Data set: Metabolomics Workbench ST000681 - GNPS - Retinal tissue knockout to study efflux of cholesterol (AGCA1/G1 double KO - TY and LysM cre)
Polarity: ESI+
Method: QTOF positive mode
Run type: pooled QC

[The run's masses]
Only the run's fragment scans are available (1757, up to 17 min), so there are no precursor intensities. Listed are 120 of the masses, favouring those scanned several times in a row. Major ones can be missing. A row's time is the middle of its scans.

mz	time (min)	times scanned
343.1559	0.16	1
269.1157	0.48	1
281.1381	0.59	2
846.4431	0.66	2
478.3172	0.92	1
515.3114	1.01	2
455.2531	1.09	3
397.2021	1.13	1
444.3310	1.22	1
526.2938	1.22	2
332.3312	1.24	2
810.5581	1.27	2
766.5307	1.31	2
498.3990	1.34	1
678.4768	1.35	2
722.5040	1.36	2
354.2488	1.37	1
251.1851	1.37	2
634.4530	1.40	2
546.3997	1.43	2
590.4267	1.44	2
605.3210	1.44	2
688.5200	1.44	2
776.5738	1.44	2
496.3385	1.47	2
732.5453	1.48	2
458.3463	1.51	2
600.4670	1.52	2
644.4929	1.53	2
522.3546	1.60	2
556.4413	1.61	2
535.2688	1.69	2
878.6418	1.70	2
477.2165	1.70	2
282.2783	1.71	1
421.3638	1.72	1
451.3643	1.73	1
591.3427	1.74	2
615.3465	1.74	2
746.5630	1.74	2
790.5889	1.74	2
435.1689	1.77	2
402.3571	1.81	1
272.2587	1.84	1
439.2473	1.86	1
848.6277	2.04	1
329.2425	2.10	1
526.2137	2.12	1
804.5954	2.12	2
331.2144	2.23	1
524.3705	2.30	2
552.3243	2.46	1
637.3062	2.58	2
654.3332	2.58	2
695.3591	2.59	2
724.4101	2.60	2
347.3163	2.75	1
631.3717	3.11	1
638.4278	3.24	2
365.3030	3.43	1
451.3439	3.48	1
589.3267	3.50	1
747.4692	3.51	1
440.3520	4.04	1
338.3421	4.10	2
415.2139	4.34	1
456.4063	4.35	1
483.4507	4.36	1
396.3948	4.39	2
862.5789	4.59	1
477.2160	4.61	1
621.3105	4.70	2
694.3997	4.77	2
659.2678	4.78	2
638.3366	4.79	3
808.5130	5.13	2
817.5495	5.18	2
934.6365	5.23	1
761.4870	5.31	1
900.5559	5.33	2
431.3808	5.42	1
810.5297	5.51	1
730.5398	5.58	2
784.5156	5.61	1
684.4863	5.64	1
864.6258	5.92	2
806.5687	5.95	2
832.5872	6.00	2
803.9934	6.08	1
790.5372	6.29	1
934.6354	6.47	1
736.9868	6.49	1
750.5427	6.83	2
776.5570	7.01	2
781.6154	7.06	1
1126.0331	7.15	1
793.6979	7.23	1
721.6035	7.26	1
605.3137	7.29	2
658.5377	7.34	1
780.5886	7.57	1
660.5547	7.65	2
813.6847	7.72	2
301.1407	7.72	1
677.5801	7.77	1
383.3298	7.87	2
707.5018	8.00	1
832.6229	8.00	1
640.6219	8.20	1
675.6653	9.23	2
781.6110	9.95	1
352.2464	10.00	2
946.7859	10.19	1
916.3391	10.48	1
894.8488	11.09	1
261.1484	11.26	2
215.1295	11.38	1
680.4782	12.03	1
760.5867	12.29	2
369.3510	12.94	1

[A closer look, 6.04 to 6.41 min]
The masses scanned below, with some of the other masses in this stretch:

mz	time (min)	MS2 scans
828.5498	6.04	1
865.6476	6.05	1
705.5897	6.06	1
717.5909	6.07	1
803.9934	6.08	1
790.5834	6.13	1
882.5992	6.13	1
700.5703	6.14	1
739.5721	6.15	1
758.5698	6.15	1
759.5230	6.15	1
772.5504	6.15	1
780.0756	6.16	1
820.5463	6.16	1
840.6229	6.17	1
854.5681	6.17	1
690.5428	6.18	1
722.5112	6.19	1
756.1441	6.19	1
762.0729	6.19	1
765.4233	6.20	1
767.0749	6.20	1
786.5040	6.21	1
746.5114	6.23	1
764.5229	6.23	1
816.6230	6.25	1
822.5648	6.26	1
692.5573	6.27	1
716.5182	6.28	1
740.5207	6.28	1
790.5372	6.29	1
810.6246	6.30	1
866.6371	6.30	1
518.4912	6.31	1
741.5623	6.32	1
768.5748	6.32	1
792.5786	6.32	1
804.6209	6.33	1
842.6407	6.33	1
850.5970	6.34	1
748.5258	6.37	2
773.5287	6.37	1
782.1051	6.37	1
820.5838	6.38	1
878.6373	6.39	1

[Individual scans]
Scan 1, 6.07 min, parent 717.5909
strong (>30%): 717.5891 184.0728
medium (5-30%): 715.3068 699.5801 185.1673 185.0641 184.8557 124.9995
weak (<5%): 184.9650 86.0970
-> SM 35:1;O2, C40H81N2O6P, [M+H]+; sphingomyelin by its class-specific fragments. Only the total of carbons and double bonds is known.
Fragment ions:
  717.5891: C40H82N2O6P+ (precursor)
  699.5801: C40H80N2O5P+ (H2O lost)
  184.0728: C5H15NO4P+
  124.9995: C2H6O4P+
  86.0970: C5H12N+

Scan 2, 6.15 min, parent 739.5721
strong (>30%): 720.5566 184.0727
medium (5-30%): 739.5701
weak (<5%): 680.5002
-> Appears at about the same time as scan 1, and the two masses fit one molecule, C40H81N2O6P, as [M+H]+ there and [M+Na]+ here. A weak lead: SM 35:1;O2, C40H81N2O6P, [M+Na]+. (p = 0.66).
Fragment ions:
  739.5701: C40H81N2NaO6P+ (precursor)
  680.5002: C37H72NNaO6P+ (C3H9N lost)

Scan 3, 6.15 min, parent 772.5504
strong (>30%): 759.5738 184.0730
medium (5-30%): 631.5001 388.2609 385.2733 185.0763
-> Best ion formula, uncertain: C42H79NO9P+. (p = 0.78).
Fragment ions:
  184.0730: C5H15NO4P+

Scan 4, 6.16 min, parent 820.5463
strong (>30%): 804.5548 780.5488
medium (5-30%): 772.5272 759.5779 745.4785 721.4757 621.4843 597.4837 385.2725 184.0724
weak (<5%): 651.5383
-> Best ion formula, uncertain: C46H79NO9P+. (p = 0.65).
Fragment ions:
  772.5272: C45H75NO7P+ (CH4O2 lost)
  745.4785: C43H70O8P+ (C3H9NO lost)
  721.4757: C41H70O8P+ (C5H9NO lost)
  184.0724: C5H15NO4P+

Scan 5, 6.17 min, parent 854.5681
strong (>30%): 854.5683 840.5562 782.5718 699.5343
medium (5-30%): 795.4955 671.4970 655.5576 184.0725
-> Probably PC 40:7, C48H82NO8P, as [M+Na]+. This ion alone may not settle the call. (p = 0.86).
Fragment ions:
  854.5683: C48H82NNaO8P+ (precursor)
  795.4955: C45H73NaO8P+ (C3H9N lost)
  782.5718: C44H81NO8P+ (C4HNa lost)

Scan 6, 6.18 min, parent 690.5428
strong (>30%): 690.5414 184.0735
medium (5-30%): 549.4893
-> Lipid: PC O-30:1 (C38H76NO7P, [M+H]+).
Fragment ions:
  690.5414: C38H77NO7P+ (precursor)
  549.4893: C35H65O4+
  184.0735: C5H15NO4P+

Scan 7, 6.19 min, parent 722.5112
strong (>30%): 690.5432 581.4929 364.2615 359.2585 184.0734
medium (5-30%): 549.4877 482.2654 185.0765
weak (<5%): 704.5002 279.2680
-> Ion formula C41H73NO7P+; adduct and structure open. (p = 0.99). Likely class: Glycerophospholipids.
Fragment ions:
  704.5002: C41H71NO6P+ (H2O lost)
  581.4929: C39H65O3+
  549.4877: C35H65O4+
  482.2654: C25H41NO6P+
  359.2585: C23H35O3+
  279.2680: C19H35O+
  184.0734: C5H15NO4P+

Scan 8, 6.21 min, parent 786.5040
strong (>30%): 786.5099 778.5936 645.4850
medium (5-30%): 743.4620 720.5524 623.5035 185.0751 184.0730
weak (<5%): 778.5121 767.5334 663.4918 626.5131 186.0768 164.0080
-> The ion is best explained as C45H73NO8P+.
Fragment ions:
  786.5099: C45H73NO8P+ (precursor)
  743.4620: C43H68O8P+ (C2H5N lost)
  663.4918: C43H68O3P+
  626.5131: C40H68NO4+
  623.5035: C41H67O4+
  184.0730: C5H15NO4P+

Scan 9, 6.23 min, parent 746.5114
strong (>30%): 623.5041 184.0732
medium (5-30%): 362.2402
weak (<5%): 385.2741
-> Best ion formula, uncertain: C43H73NO7P+. (p = 0.78).
Fragment ions:
  623.5041: C41H67O4+
  385.2741: C25H37O3+
  184.0732: C5H15NO4P+

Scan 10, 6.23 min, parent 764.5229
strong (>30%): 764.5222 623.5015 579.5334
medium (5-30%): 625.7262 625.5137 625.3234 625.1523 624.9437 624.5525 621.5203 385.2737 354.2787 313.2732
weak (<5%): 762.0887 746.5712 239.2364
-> Lipid: PE 38:6 (C43H74NO8P, [M+H]+).
Fragment ions:
  764.5222: C43H75NO8P+ (precursor)
  621.5203: C42H69O3+
  579.5334: C37H71O4+
  385.2737: C25H37O3+
  313.2732: C19H37O3+
  239.2364: C16H31O+

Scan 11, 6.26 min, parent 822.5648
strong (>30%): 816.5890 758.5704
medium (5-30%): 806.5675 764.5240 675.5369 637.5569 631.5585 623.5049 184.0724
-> Best ion formula, uncertain: C46H81NO9P+. The call may need more than this one scan.

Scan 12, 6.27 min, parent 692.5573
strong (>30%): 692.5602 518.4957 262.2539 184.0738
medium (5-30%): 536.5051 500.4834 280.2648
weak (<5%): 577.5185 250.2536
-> Lipid: PC O-30:0 (C38H78NO7P, [M+H]+).
Fragment ions:
  692.5602: C38H79NO7P+ (precursor)
  577.5185: C37H69O4+
  536.5051: C34H66NO3+
  280.2648: C18H34NO+
  262.2539: C18H32N+
  250.2536: C17H32N+
  184.0738: C5H15NO4P+

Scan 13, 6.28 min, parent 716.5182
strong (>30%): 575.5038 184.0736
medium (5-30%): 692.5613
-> Best ion formula, uncertain: C39H75NO8P+. (p = 0.82).
Fragment ions:
  575.5038: C37H67O4+
  184.0736: C5H15NO4P+

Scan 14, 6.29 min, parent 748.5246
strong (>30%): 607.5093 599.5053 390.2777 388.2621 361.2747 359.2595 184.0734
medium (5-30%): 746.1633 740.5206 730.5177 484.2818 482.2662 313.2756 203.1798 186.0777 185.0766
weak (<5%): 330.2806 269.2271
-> Ion formula C43H75NO7P+; adduct and structure open. (p = 0.98).
Fragment ions:
  730.5177: C43H73NO6P+ (H2O lost)
  607.5093: C41H67O3+
  484.2818: C25H43NO6P+
  482.2662: C25H41NO6P+
  361.2747: C23H37O3+
  359.2595: C23H35O3+
  330.2806: C22H36NO+
  313.2756: C22H35N+•
  269.2271: C20H29+
  203.1798: C15H23+
  184.0734: C5H15NO4P+

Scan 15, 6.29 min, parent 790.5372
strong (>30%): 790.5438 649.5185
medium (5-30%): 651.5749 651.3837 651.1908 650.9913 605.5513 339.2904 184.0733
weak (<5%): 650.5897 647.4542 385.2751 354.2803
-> Formula only (level 4): ion C45H77NO8P+; adduct uncertain.
Fragment ions:
  790.5438: C45H77NO8P+ (precursor)
  650.5897: C44H76NO2+
  649.5185: C43H69O4+
  605.5513: C39H73O4+
  385.2751: C25H37O3+
  354.2803: C24H36NO+
  339.2904: C21H39O3+
  184.0733: C5H15NO4P+

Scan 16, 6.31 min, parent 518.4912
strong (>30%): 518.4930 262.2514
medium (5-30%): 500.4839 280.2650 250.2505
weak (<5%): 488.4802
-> Ion formula C34H64NO2+; adduct and structure open. (p = 1.00).
Fragment ions:
  518.4930: C34H64NO2+ (precursor)
  500.4839: C34H62NO+ (H2O lost)
  488.4802: C33H62NO+ (CH2O lost)
  280.2650: C18H34NO+
  262.2514: C18H32N+

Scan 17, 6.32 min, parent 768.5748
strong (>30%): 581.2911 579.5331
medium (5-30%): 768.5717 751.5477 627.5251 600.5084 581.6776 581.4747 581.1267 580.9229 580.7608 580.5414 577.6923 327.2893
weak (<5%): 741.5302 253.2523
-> Formula only (level 4): ion C40H83NO10P+; adduct uncertain.
Fragment ions:
  768.5717: C40H83NO10P+ (precursor)
  751.5477: C40H80O10P+ (NH3 lost)
  600.5084: C35H71NO4P+
  579.5331: C37H71O4+
  327.2893: C20H39O3+
  253.2523: C17H33O+

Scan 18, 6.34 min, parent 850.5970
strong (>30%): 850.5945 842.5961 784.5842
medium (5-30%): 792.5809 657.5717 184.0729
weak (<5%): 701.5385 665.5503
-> A weak lead: PC 40:6;O, C48H84NO9P, [M+H]+. (p = 0.56).
Fragment ions:
  850.5945: C48H85NO9P+ (precursor)
  784.5842: C44H83NO8P+ (C4H2O lost)
  184.0729: C5H15NO4P+

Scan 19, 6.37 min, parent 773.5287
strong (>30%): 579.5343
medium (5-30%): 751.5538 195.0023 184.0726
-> Likely formula C40H79O10P ([M+Na]+, ion C40H79NaO10P+). (p = 0.91). Likely class: Glycerophospholipids.
Fragment ions:
  195.0023: C3H9NaO6P+

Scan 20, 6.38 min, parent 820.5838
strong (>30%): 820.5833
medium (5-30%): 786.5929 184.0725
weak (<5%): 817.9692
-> Best ion formula, uncertain: C47H83NO8P+.
Fragment ions:
  820.5833: C47H83NO8P+ (precursor)
  184.0725: C5H15NO4P+

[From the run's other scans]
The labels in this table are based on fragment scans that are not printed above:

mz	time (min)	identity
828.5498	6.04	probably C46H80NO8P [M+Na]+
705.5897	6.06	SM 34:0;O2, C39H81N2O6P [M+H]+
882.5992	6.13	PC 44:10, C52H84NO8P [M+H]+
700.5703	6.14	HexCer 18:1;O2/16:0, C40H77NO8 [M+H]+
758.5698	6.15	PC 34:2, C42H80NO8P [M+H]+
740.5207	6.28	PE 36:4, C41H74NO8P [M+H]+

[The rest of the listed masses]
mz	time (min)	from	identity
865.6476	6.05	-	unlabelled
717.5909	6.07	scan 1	SM 35:1;O2, C40H81N2O6P [M+H]+
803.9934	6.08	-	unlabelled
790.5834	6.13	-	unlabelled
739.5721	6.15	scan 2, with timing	probably [M+Na]+ of the molecule that gives 717.5909 (SM 35:1;O2)
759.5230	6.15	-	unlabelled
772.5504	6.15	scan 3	tentatively C42H79NO9P+
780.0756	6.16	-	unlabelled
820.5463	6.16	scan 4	tentatively C46H79NO9P+
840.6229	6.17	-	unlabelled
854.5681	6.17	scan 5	likely PC 40:7, C48H82NO8P [M+Na]+
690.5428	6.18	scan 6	PC O-30:1, C38H76NO7P [M+H]+
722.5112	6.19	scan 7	C41H73NO7P+
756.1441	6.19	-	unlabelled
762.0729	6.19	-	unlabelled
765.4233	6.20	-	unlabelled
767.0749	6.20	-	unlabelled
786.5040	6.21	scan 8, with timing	C45H73NO8P+, though it may just be [M+Na]+ of the molecule that gives 764.5229 (PE 38:6)
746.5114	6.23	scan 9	tentatively C43H73NO7P+
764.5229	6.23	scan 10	PE 38:6, C43H74NO8P [M+H]+
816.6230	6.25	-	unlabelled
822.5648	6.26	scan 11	tentatively C46H81NO9P+
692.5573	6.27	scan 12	PC O-30:0, C38H78NO7P [M+H]+
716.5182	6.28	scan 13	tentatively C39H75NO8P+
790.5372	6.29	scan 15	C45H77NO8P+
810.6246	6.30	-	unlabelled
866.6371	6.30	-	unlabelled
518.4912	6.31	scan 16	C34H64NO2+
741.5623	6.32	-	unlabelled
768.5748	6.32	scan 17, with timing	probably [M+NH4]+ of the molecule that gives 773.5287 (C40H79O10P)
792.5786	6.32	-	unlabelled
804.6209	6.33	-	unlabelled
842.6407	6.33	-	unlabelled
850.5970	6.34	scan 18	tentatively PC 40:6;O, C48H84NO9P [M+H]+
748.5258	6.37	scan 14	C43H75NO7P+
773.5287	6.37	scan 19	probably C40H79O10P [M+Na]+
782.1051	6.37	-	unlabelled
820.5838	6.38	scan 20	tentatively C47H83NO8P+
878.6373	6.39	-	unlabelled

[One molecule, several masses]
- At 6.07 min, 2 masses probably come from one molecule, SM 35:1;O2 (C40H81N2O6P): 717.5909 [M+H]+ and 739.5721 [M+Na]+.
- At 6.37 min, 2 masses probably come from one molecule, C40H79O10P: 773.5287 [M+Na]+ and 768.5748 [M+NH4]+.